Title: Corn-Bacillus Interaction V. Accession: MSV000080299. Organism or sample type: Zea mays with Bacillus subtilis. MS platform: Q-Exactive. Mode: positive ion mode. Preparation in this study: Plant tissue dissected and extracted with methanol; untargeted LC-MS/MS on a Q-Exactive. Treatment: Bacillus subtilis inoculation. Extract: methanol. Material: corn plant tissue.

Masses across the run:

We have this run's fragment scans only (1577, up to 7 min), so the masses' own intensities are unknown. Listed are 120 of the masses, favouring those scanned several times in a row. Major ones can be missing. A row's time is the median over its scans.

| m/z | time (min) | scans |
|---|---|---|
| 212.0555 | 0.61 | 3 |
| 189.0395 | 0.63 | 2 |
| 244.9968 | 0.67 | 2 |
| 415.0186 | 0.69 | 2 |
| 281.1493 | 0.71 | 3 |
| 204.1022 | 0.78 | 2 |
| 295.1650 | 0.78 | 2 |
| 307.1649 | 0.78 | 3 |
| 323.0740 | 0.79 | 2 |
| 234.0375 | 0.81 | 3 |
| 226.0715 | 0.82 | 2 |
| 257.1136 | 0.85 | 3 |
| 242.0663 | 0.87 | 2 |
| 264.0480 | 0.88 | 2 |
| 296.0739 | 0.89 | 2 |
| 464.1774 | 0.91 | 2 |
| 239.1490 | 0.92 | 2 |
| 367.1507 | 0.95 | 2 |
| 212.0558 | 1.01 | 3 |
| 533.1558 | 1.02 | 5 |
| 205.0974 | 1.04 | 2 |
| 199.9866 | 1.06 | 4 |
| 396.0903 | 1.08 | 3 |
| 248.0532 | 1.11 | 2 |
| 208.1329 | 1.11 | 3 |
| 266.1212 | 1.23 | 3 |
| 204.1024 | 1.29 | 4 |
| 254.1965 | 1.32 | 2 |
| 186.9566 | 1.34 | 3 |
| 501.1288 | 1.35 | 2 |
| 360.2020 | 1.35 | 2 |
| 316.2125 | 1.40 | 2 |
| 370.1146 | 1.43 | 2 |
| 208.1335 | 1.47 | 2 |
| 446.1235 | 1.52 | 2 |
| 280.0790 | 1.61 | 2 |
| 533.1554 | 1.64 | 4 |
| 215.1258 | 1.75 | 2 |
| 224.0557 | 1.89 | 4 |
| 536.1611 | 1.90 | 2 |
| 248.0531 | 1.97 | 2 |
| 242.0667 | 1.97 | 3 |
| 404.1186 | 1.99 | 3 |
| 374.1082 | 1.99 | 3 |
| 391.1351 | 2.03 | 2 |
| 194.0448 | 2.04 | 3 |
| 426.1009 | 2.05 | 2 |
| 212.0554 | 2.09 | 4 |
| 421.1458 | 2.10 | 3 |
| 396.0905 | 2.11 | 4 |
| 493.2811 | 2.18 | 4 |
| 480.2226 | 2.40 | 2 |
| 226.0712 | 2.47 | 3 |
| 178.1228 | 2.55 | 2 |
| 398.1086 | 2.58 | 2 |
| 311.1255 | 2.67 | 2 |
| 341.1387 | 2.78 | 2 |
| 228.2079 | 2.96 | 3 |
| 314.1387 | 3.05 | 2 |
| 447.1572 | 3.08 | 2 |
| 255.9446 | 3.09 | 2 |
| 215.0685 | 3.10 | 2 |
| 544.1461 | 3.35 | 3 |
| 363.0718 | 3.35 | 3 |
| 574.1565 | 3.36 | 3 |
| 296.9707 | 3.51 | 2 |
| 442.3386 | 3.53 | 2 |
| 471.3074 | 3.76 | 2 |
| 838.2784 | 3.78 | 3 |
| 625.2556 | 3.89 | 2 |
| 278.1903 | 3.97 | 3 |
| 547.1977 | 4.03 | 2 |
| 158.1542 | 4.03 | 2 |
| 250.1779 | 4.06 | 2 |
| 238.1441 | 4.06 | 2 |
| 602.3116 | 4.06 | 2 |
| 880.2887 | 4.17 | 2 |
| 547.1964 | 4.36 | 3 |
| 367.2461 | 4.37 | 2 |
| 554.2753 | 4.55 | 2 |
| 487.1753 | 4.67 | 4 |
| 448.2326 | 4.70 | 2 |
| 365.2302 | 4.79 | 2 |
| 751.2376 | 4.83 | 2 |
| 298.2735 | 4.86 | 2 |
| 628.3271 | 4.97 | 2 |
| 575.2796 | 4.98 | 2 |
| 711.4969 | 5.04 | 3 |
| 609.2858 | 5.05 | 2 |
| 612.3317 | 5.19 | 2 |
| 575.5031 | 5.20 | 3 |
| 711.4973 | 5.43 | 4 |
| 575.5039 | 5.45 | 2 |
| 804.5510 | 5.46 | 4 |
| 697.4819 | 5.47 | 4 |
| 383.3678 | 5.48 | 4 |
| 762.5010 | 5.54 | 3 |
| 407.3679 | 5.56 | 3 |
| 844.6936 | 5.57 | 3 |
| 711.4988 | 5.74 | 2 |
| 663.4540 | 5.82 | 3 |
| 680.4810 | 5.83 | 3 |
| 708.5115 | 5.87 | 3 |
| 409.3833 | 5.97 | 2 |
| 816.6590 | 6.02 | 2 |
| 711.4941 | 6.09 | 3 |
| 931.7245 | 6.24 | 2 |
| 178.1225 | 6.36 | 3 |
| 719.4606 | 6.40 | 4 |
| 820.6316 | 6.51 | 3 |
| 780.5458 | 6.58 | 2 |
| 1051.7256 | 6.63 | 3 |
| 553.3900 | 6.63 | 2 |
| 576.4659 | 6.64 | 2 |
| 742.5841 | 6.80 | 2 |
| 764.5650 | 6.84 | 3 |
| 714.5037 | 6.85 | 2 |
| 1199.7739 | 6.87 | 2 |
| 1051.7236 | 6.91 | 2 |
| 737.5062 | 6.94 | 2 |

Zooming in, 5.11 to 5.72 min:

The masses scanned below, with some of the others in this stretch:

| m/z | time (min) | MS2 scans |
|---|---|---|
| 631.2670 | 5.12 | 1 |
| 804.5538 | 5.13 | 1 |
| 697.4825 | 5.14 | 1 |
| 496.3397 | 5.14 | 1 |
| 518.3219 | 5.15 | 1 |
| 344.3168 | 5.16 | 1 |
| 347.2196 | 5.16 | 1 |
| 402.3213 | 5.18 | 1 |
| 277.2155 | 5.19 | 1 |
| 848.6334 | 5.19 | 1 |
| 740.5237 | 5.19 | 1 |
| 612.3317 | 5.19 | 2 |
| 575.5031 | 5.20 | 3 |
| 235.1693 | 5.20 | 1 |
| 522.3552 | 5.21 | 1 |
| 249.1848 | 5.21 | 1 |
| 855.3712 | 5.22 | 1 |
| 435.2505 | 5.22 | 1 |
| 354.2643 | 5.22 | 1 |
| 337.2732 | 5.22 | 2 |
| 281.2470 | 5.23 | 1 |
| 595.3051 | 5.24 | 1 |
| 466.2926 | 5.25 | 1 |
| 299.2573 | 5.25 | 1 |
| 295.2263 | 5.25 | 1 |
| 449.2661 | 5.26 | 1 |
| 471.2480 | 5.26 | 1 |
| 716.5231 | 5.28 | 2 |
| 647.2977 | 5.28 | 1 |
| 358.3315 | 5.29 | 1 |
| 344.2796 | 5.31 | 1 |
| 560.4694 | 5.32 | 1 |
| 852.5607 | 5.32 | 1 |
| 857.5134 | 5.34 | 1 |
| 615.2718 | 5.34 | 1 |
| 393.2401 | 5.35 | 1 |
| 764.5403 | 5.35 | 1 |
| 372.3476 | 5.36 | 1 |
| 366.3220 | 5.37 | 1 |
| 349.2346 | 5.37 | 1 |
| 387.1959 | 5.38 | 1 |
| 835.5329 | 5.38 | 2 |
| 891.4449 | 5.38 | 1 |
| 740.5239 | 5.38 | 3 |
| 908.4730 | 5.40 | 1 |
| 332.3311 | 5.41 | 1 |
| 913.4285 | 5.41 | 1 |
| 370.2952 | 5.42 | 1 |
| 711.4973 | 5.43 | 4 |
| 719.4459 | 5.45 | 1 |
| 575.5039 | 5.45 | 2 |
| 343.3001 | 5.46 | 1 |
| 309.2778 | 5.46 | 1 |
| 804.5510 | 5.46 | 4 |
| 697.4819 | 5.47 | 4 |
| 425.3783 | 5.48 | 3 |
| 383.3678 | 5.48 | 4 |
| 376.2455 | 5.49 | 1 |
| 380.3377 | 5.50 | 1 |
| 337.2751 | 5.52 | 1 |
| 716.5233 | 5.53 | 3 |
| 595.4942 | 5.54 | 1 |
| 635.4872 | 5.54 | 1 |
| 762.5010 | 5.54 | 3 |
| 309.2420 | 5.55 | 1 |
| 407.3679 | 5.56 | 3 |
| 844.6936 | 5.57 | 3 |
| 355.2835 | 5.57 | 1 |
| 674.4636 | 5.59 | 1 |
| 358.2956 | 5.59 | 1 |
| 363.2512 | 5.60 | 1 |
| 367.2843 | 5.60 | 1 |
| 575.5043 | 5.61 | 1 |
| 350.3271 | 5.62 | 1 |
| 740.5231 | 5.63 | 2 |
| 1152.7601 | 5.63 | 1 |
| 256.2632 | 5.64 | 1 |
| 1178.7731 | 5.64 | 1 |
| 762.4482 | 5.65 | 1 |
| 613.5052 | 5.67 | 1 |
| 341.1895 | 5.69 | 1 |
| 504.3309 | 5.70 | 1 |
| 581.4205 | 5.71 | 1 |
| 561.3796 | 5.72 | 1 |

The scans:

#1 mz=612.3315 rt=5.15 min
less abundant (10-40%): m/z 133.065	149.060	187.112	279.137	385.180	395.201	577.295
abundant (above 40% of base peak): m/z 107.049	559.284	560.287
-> C38H46NO6+; most likely C38H42O6 as [M+NH4]+. No structure assigned. Confidence 0.94.
Assigned peaks: 577.295 C38H41O5+ (loss of H2O + NH3); 559.284 C38H39O4+ (loss of 2 H2O + NH3); 395.201 C28H27O2+; 385.180 C26H25O3+; 279.137 C19H19O2+; 187.112 C13H15O+; 149.060 C9H9O2+; 133.065 C9H9O+; 107.049 C7H7O+

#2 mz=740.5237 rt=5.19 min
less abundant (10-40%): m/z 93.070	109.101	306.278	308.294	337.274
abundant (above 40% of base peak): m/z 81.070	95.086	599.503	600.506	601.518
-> The ion is C41H75NO8P+. Confidence 0.92. Likely class: Glycerophospholipids.
Assigned peaks: 601.518 C39H69O4+ (loss of C2H6NO4P); 599.503 C39H67O4+ (loss of C2H8NO4P); 337.274 C21H37O3+; 308.294 C20H38NO+; 306.278 C20H36NO+; 109.101 C8H13+; 95.086 C7H11+; 93.070 C7H9+; 81.070 C6H9+

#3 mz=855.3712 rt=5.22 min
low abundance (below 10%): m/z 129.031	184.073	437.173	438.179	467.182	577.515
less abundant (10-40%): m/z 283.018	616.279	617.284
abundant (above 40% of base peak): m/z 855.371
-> No formula scored well. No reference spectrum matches.

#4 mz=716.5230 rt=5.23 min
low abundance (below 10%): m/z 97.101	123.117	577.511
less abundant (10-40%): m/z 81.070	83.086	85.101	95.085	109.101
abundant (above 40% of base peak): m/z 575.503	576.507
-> [M+H]+ of PE 34:2, C39H74NO8P (rule-based lipid annotation).
Assigned peaks: 575.503 C37H67O4+ (loss of C2H8NO4P); 123.117 C9H15+; 109.101 C8H13+; 97.101 C7H13+; 95.085 C7H11+; 85.101 C6H13+; 83.086 C6H11+; 81.070 C6H9+

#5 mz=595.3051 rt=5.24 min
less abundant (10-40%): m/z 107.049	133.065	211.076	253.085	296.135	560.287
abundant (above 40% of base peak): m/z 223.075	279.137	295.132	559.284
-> Comes out with scan 1, and the two masses fit one molecule, C38H42O6, as [M+NH4]+ there and [M+H]+ here. Without that clue: Precursor loses 2 H2O to 559.284. By mass alone: 107.049 C7H7O+. Ranked ion formulas (unconfirmed): C30H47N2O8S+, score 0.15. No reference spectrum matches.

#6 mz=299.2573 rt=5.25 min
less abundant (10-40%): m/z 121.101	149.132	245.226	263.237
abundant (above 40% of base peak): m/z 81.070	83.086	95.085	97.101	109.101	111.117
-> C18H35O3+; most likely C18H34O3 as [M+H]+. No structure assigned. Confidence 0.80.
Candidates for C18H34O3 [M+H]+, with the chance of each: 0.26 FA 18:1+1O, CCCCCCCCC1OC1CCCCCCCC(=O)O; 0.05 10-Oxooctadecanoic acid, CCCCCCCCC(=O)CCCCCCCCC(=O)O; 0.04 12-Oxooctadecanoic acid, CCCCCCC(=O)CCCCCCCCCCC(=O)O; 0.65 none of these
Assigned peaks: 263.237 C18H31O+ (loss of 2 H2O); 245.226 C18H29+ (loss of 3 H2O); 149.132 C11H17+; 121.101 C9H13+; 111.117 C8H15+ (loss of C10H20O3); 109.101 C8H13+ (loss of C10H22O3); 97.101 C7H13+; 95.085 C7H11+; 83.086 C6H11+; 81.070 C6H9+

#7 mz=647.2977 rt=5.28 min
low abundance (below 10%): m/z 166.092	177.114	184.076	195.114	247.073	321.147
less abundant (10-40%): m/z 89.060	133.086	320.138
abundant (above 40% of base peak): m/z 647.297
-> By mass alone: 133.086 C6H13O3+, 89.060 C4H9O2+. No formula scored well. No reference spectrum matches.

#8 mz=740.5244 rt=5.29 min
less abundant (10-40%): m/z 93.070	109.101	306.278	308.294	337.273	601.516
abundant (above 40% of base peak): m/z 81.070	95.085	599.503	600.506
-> Lipid: PE 36:4 (C41H74NO8P, [M+H]+).
Assigned peaks: 601.516 C39H69O4+ (loss of C2H6NO4P); 599.503 C39H67O4+ (loss of C2H8NO4P); 337.273 C21H37O3+; 308.294 C20H38NO+; 306.278 C20H36NO+; 109.101 C8H13+; 95.085 C7H11+; 93.070 C7H9+; 81.070 C6H9+

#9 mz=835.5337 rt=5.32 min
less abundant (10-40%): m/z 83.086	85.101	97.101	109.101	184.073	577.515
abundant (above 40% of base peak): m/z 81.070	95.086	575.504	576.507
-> C43H80O13P+; most likely C43H79O13P as [M+H]+. No structure assigned. Confidence 0.97. Likely class: Glycerophospholipids.
Assigned peaks: 575.504 C37H67O4+; 109.101 C8H13+; 97.101 C7H13+; 95.086 C7H11+; 85.101 C6H13+; 83.086 C6H11+; 81.070 C6H9+

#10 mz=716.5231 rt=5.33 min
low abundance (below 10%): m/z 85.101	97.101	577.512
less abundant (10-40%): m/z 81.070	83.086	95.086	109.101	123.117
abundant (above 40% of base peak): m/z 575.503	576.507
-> PE 34:2, C39H74NO8P, [M+H]+; phosphatidylethanolamine by its class-specific fragments.
Assigned peaks: 575.503 C37H67O4+ (loss of C2H8NO4P); 123.117 C9H15+; 109.101 C8H13+; 97.101 C7H13+; 95.086 C7H11+; 85.101 C6H13+; 83.086 C6H11+; 81.070 C6H9+

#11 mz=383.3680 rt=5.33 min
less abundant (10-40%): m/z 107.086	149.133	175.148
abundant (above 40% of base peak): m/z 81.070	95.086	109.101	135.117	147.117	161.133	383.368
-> The ion is C28H47+. Confidence 1.00. Likely class: Steroids and steroid derivatives.
Candidates, with the chance of each: 0.26 Campesterol, CC(C)C(C)CCC(C)C1CCC2C3CC=C4CC(O)CCC4(C)C3CCC12C as [M+H-H2O]+; 0.04 6alpha-hydroxycampestanol, CC(C)C(C)CCC(C)C1CCC2C3CC(O)C4CC(O)CCC4(C)C3CCC12C as [M+H-2H2O]+; 0.70 none of these
Assigned peaks: 383.368 precursor; 175.148 C13H19+; 161.133 C12H17+; 149.133 C11H17+; 147.117 C11H15+; 135.117 C10H15+; 109.101 C8H13+; 107.086 C8H11+; 95.086 C7H11+; 81.070 C6H9+

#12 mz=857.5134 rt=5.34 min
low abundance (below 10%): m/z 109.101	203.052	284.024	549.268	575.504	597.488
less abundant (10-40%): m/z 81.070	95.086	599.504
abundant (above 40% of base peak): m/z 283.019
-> Comes out with scan 9, and together they fit one molecule, C43H79O13P, as [M+H]+ there and [M+Na]+ here. [M+Na]+ of PI 34:2, C43H79O13P. Confidence 0.94.
Assigned peaks: 575.504 C37H67O4+; 283.019 C6H13NaO9P+; 203.052 C6H12NaO6+; 109.101 C8H13+; 95.086 C7H11+; 81.070 C6H9+

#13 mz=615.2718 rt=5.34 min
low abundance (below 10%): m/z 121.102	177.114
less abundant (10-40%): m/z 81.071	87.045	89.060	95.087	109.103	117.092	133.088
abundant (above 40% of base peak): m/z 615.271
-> By mass alone: 121.102 C9H13+, 89.060 C4H9O2+. No formula scored well. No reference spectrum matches.

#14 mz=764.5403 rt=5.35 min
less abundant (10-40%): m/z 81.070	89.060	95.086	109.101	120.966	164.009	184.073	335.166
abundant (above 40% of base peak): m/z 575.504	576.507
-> Level 3: PG 34:2 | C40H75O10P | [M+NH4]+.
Assigned peaks: 575.504 C37H67O4+; 109.101 C8H13+; 95.086 C7H11+; 81.070 C6H9+

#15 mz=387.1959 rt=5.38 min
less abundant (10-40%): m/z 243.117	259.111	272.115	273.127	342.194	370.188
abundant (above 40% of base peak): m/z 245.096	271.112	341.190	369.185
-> Tentative composition C26H27O3+. Confidence 0.80.
Assigned peaks: 369.185 C26H25O2+ (loss of H2O); 341.190 C25H25O+ (loss of CH2O2); 273.127 C20H17O+ (loss of C6H10O2); 271.112 C20H15O+ (loss of C6H12O2); 259.111 C19H15O+ (loss of C7H12O2); 245.096 C18H13O+ (loss of C8H14O2); 243.117 C19H15+ (loss of C7H12O3)

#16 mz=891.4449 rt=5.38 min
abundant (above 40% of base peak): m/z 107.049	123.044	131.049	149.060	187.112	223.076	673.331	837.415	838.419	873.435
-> Precursor loses H2O to 873.435, 3 H2O to 837.415. By mass alone: 123.044 C7H7O2+, 107.049 C7H7O+. No formula scored well. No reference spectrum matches.

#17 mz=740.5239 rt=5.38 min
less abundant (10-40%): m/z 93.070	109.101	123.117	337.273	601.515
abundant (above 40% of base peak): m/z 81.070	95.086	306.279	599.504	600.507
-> phosphatidylethanolamine; PE 36:4; C41H74NO8P; [M+H]+.
Assigned peaks: 599.504 C39H67O4+ (loss of C2H8NO4P); 337.273 C21H37O3+; 306.279 C20H36NO+; 123.117 C9H15+; 109.101 C8H13+; 95.086 C7H11+; 93.070 C7H9+; 81.070 C6H9+

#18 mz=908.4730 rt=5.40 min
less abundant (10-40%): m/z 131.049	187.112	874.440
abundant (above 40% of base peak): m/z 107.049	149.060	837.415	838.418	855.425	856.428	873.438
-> Precursor loses H2O + NH3 to 873.438. By mass alone: 107.049 C7H7O+. No formula scored well. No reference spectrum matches.

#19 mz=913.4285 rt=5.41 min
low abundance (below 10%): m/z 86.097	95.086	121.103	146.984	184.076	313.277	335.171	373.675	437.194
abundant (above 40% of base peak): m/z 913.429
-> By mass alone: 95.086 C7H11+, 86.097 C5H12N+. No formula scored well. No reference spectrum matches.

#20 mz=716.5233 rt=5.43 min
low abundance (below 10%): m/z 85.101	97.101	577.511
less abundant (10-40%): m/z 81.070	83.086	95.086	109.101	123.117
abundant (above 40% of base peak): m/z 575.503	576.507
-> The ion is C39H75NO8P+. Confidence 1.00. Likely class: Glycerophospholipids.
Assigned peaks: 575.503 C37H67O4+ (loss of C2H8NO4P); 123.117 C9H15+; 109.101 C8H13+; 97.101 C7H13+; 95.086 C7H11+; 85.101 C6H13+; 83.086 C6H11+; 81.070 C6H9+

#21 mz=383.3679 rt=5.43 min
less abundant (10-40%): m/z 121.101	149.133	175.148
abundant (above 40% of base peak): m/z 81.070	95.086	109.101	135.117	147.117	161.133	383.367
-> The ion is C28H47+. Confidence 1.00. Likely class: Steroids and steroid derivatives.
Candidates, with the chance of each: 0.26 Campesterol, CC(C)C(C)CCC(C)C1CCC2C3CC=C4CC(O)CCC4(C)C3CCC12C as [M+H-H2O]+; 0.04 6alpha-hydroxycampestanol, CC(C)C(C)CCC(C)C1CCC2C3CC(O)C4CC(O)CCC4(C)C3CCC12C as [M+H-2H2O]+; 0.70 none of these
Assigned peaks: 383.367 precursor; 175.148 C13H19+; 161.133 C12H17+; 149.133 C11H17+; 147.117 C11H15+; 135.117 C10H15+; 121.101 C9H13+; 109.101 C8H13+; 95.086 C7H11+; 81.070 C6H9+

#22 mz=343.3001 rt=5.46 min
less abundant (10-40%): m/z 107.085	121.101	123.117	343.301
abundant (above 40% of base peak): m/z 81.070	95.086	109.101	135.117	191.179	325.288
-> The ion is C24H39O+. Confidence 1.00. Likely class: Steroids and steroid derivatives.
Assigned peaks: 343.301 precursor; 325.288 C24H37+ (loss of H2O); 191.179 C14H23+ (loss of C10H16O); 135.117 C10H15+; 123.117 C9H15+; 121.101 C9H13+; 109.101 C8H13+; 107.085 C8H11+; 95.086 C7H11+; 81.070 C6H9+

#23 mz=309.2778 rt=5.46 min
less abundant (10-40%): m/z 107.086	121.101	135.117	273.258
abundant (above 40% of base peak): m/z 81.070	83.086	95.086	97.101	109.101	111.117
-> The ion is C20H37O2+. Confidence 1.00.
Assigned peaks: 273.258 C20H33+ (loss of 2 H2O); 135.117 C10H15+ (loss of C10H22O2); 121.101 C9H13+ (loss of C11H24O2); 111.117 C8H15+ (loss of C12H22O2); 109.101 C8H13+; 107.086 C8H11+; 97.101 C7H13+; 95.086 C7H11+; 83.086 C6H11+; 81.070 C6H9+

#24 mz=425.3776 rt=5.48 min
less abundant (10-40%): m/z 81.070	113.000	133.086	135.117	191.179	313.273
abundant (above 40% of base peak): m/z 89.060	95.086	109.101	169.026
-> The ion is C30H49O+. Confidence 0.98. Likely class: Prenol lipids.
Assigned peaks: 191.179 C14H23+; 135.117 C10H15+; 109.101 C8H13+; 95.086 C7H11+; 81.070 C6H9+

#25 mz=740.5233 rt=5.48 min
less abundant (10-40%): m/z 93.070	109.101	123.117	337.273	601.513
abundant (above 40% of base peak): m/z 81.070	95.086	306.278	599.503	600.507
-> Lipid: PE 36:4 (C41H74NO8P, [M+H]+). Sum composition; the individual chains are not resolved.
Assigned peaks: 599.503 C39H67O4+ (loss of C2H8NO4P); 337.273 C21H37O3+; 306.278 C20H36NO+; 123.117 C9H15+; 109.101 C8H13+; 95.086 C7H11+; 93.070 C7H9+; 81.070 C6H9+

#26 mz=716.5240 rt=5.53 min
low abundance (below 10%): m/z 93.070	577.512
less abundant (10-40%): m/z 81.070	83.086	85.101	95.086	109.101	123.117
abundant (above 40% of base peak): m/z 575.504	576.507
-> [M+H]+ of PE 34:2, C39H74NO8P (rule-based lipid annotation).
Assigned peaks: 575.504 C37H67O4+ (loss of C2H8NO4P); 123.117 C9H15+; 109.101 C8H13+; 95.086 C7H11+; 93.070 C7H9+; 85.101 C6H13+; 83.086 C6H11+; 81.070 C6H9+

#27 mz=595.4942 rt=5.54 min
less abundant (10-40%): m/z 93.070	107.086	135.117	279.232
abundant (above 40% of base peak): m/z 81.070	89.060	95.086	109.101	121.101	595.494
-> Probably FA 36:3;O4, C36H66O6, as [M+H]+. Confidence 0.73.
Assigned peaks: 595.494 precursor; 279.232 C18H31O2+; 135.117 C10H15+; 121.101 C9H13+; 109.101 C8H13+; 107.086 C8H11+; 95.086 C7H11+; 93.070 C7H9+; 81.070 C6H9+

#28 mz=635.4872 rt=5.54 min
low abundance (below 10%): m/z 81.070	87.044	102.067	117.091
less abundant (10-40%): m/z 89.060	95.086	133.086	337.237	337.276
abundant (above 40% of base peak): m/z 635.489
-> By mass alone: 133.086 C6H13O3+, 117.091 C6H13O2+, 95.086 C7H11+, 89.060 C4H9O2+, 87.044 C4H7O2+, 81.070 C6H9+. No formula scored well. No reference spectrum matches.

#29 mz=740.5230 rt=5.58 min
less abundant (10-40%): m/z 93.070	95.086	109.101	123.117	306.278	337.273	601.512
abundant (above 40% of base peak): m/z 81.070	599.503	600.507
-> phosphatidylethanolamine; PE 36:4; C41H74NO8P; [M+H]+. Only the total of carbons and double bonds is known.
Assigned peaks: 599.503 C39H67O4+ (loss of C2H8NO4P); 337.273 C21H37O3+; 306.278 C20H36NO+; 123.117 C9H15+; 109.101 C8H13+; 95.086 C7H11+; 93.070 C7H9+; 81.070 C6H9+

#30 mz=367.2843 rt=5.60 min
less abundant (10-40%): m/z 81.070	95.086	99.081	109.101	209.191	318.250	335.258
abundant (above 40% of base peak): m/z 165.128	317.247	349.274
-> The ion is C22H39O4+. Confidence 0.99.
Assigned peaks: 349.274 C22H37O3+ (loss of H2O); 335.258 C21H35O3+ (loss of CH4O); 317.247 C21H33O2+; 209.191 C14H25O+ (loss of C8H14O3); 165.128 C11H17O+; 109.101 C8H13+; 99.081 C6H11O+; 95.086 C7H11+; 81.070 C6H9+

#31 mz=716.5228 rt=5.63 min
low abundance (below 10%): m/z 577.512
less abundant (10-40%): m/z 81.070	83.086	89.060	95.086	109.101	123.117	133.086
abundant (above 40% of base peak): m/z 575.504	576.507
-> phosphatidylethanolamine; PE 34:2; C39H74NO8P; [M+H]+.
Assigned peaks: 575.504 C37H67O4+ (loss of C2H8NO4P); 123.117 C9H15+; 109.101 C8H13+; 95.086 C7H11+; 83.086 C6H11+; 81.070 C6H9+

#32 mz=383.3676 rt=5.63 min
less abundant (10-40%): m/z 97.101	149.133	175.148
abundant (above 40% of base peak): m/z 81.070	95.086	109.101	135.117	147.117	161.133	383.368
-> The ion is C28H47+. Confidence 1.00. Likely class: Steroids and steroid derivatives.
Candidates, with the chance of each: 0.26 Campesterol, CC(C)C(C)CCC(C)C1CCC2C3CC=C4CC(O)CCC4(C)C3CCC12C as [M+H-H2O]+; 0.04 6alpha-hydroxycampestanol, CC(C)C(C)CCC(C)C1CCC2C3CC(O)C4CC(O)CCC4(C)C3CCC12C as [M+H-2H2O]+; 0.70 none of these
Assigned peaks: 383.368 precursor; 175.148 C13H19+; 161.133 C12H17+; 149.133 C11H17+; 147.117 C11H15+; 135.117 C10H15+; 109.101 C8H13+; 97.101 C7H13+; 95.086 C7H11+; 81.070 C6H9+

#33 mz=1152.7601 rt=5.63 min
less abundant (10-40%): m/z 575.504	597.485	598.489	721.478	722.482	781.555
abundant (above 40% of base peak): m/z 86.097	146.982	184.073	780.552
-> By mass alone: 86.097 C5H12N+. No formula scored well. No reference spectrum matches.

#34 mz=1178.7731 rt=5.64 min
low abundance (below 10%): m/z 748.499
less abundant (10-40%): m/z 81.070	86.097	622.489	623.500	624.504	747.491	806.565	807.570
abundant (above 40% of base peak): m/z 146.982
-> By mass alone: 86.097 C5H12N+, 81.070 C6H9+. No formula scored well. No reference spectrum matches.

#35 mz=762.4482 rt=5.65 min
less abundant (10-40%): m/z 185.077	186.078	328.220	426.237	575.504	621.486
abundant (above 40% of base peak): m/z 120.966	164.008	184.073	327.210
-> No formula scored well. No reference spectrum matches.

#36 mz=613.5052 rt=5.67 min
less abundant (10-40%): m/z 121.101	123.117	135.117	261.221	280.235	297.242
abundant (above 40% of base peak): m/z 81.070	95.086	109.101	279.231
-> Ranked ion formulas (unconfirmed): C36H69O7+, score 0.75. If right, neutral C36H68O7, [M+H]+. If C36H69O7+: peaks explained: 297.242 C18H33O3+, 279.231 C18H31O2+, 261.221 C18H29O+, 135.117 C10H15+, 123.117 C9H15+, 121.101 C9H13+, 109.101 C8H13+, 95.086 C7H11+, 81.070 C6H9+. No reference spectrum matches.

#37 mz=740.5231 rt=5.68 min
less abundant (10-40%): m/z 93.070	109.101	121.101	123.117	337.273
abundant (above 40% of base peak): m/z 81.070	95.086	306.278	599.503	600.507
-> PE 36:4, C41H74NO8P, [M+H]+; phosphatidylethanolamine by its class-specific fragments.
Assigned peaks: 599.503 C39H67O4+ (loss of C2H8NO4P); 337.273 C21H37O3+; 306.278 C20H36NO+; 123.117 C9H15+; 121.101 C9H13+; 109.101 C8H13+; 95.086 C7H11+; 93.070 C7H9+; 81.070 C6H9+

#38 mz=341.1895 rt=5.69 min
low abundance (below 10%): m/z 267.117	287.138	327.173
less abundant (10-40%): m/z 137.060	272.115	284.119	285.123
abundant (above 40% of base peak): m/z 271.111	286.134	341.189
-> Ranked ion formulas (unconfirmed): C17H29N2O3S+, score 0.86. If right, neutral C17H28N2O3S, [M+H]+. If C17H29N2O3S+: fragments: 327.173 C16H27N2O3S+, 271.111 C12H19N2O3S+, 267.117 C13H19N2O2S+, 137.060 C8H9O2+. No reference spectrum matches.

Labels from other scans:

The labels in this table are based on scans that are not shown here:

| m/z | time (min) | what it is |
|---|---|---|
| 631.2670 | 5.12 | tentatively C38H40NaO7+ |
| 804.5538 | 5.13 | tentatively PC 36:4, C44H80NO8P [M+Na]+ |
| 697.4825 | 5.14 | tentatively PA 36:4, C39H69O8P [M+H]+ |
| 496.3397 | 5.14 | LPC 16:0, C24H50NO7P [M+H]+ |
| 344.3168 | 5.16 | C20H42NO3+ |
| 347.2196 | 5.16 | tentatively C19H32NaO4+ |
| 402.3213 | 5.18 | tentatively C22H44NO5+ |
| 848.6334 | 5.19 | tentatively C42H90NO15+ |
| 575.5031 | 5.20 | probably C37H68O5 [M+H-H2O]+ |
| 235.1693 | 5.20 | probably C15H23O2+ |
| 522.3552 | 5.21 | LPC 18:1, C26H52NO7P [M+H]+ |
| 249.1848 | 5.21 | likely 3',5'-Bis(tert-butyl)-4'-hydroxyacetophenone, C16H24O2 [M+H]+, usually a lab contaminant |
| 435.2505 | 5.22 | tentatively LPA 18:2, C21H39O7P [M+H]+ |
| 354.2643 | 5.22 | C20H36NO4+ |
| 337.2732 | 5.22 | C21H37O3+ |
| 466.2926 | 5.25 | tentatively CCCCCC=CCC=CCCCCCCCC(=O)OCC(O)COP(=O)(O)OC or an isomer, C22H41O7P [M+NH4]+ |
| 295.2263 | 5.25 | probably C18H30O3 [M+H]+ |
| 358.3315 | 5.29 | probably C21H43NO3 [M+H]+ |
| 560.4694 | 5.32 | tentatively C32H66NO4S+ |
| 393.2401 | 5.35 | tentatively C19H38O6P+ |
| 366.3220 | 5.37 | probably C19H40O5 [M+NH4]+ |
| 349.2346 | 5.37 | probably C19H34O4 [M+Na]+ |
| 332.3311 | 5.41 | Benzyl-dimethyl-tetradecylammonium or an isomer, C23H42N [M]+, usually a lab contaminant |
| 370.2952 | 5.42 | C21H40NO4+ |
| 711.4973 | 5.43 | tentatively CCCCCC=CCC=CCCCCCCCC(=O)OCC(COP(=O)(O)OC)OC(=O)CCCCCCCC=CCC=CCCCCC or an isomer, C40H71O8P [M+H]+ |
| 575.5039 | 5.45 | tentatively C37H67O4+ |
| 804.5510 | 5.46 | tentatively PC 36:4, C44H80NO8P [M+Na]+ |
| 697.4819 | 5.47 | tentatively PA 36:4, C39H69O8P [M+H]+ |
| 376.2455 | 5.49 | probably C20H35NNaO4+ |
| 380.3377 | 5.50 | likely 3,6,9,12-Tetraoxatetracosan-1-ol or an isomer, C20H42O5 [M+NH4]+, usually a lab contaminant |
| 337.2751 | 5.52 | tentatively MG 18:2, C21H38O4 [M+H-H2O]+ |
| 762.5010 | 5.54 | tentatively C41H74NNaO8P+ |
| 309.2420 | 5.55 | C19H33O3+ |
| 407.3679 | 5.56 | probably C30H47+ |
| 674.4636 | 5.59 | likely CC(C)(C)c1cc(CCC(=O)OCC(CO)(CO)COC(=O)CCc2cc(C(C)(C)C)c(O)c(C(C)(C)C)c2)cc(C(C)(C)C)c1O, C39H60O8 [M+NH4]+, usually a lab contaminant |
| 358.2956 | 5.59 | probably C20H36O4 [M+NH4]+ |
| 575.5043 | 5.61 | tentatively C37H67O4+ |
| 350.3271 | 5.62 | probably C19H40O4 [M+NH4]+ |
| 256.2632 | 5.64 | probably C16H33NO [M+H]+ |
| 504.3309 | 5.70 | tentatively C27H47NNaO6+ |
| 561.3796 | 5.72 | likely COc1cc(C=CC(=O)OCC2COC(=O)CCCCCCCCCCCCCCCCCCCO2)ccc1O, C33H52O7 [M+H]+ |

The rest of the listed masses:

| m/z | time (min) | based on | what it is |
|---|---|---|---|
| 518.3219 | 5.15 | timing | probably [M+Na]+ of the molecule that gives 496.3397 (LPC 16:0) |
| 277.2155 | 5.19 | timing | probably [M+H-H2O]+ of the molecule that gives 295.2263 (C18H30O3) |
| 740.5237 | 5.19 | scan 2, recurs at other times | C41H75NO8P+ (perhaps background, or a peak's tail) |
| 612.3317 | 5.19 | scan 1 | probably C38H42O6 [M+NH4]+ |
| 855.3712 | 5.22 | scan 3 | not assigned |
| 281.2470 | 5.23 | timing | probably [M+H-H2O]+ of the molecule that gives 299.2573 (C18H34O3) |
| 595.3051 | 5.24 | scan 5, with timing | probably [M+H]+ of the molecule that gives 612.3317 (C38H42O6) |
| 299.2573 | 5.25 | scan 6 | probably C18H34O3 [M+H]+ |
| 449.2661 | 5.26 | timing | probably [M+H]+ of the molecule that gives 466.2926 (tentatively CCCCCC=CCC=CCCCCCCCC(=O)OCC(O)COP(=O)(O)OC or an isomer) |
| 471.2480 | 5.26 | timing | probably [M+Na]+ of the molecule that gives 466.2926 (tentatively CCCCCC=CCC=CCCCCCCCC(=O)OCC(O)COP(=O)(O)OC or an isomer) |
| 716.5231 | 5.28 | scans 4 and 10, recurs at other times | PE 34:2, C39H74NO8P [M+H]+ (perhaps background, or a peak's tail) |
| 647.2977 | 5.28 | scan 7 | not assigned |
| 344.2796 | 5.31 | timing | probably [M+NH4]+ of the molecule that gives 349.2346 (C19H34O4) |
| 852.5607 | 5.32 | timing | probably [M+NH4]+ of the molecule that gives 857.5134 (PI 34:2) |
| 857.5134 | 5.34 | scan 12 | PI 34:2, C43H79O13P [M+Na]+ |
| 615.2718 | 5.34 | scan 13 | not assigned |
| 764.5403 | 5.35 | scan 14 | PG 34:2 or its isomer BMP, C40H75O10P [M+NH4]+ |
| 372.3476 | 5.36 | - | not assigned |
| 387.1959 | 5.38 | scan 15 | tentatively C26H27O3+ |
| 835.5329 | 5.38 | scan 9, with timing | probably [M+H]+ of the molecule that gives 857.5134 (PI 34:2) |
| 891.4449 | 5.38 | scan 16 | not assigned |
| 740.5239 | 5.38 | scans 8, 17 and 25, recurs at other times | PE 36:4, C41H74NO8P [M+H]+ (perhaps background, or a peak's tail) |
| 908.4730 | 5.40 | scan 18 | not assigned |
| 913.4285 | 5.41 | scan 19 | not assigned |
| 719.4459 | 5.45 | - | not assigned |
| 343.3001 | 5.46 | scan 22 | C24H39O+ |
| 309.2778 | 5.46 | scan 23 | C20H37O2+ |
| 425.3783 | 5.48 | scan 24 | C30H49O+ |
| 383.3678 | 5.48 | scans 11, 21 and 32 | C28H47+ |
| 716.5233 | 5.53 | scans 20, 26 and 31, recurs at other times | PE 34:2, C39H74NO8P [M+H]+ (perhaps background, or a peak's tail) |
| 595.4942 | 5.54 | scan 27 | likely FA 36:3;O4, C36H66O6 [M+H]+ |
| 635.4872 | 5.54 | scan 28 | not assigned |
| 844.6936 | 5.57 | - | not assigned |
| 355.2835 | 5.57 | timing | probably [M+Na]+ of the molecule that gives 350.3271 (C19H40O4) |
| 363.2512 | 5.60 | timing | probably [M+Na]+ of the molecule that gives 358.2956 (C20H36O4) |
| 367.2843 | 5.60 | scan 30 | C22H39O4+ |
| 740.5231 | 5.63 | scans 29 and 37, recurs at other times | PE 36:4, C41H74NO8P [M+H]+ (perhaps background, or a peak's tail) |
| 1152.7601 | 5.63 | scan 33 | not assigned |
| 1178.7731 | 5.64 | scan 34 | not assigned |
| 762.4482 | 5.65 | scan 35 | not assigned |
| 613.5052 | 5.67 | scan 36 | not assigned |
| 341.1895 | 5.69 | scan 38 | not assigned |
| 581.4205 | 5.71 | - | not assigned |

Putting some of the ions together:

- At 5.14 min, 2 masses probably come from one molecule, LPC 16:0 (C24H50NO7P): 496.3397 [M+H]+ and 518.3219 [M+Na]+.
- At 5.19 min, 2 masses probably come from one molecule, C38H42O6: 612.3317 [M+NH4]+ and 595.3051 [M+H]+.
- At 5.25 min, 3 masses probably come from one molecule, tentatively CCCCCC=CCC=CCCCCCCCC(=O)OCC(O)COP(=O)(O)OC or an isomer (C22H41O7P): 466.2926 [M+NH4]+, 449.2661 [M+H]+ and 471.2480 [M+Na]+.
- At 5.25 min, 2 masses probably come from one molecule, C18H34O3: 299.2573 [M+H]+ and 281.2470 [M+H-H2O]+.
- At 5.25 min, 2 masses probably come from one molecule, C18H30O3: 295.2263 [M+H]+ and 277.2155 [M+H-H2O]+.
- At 5.34 min, 3 masses probably come from one molecule, PI 34:2 (C43H79O13P): 857.5134 [M+Na]+, 835.5329 [M+H]+ and 852.5607 [M+NH4]+.
- At 5.37 min, 2 masses probably come from one molecule, C19H34O4: 349.2346 [M+Na]+ and 344.2796 [M+NH4]+.
- At 5.59 min, 2 masses probably come from one molecule, C20H36O4: 358.2956 [M+NH4]+ and 363.2512 [M+Na]+.
- At 5.62 min, 2 masses probably come from one molecule, C19H40O4: 350.3271 [M+NH4]+ and 355.2835 [M+Na]+.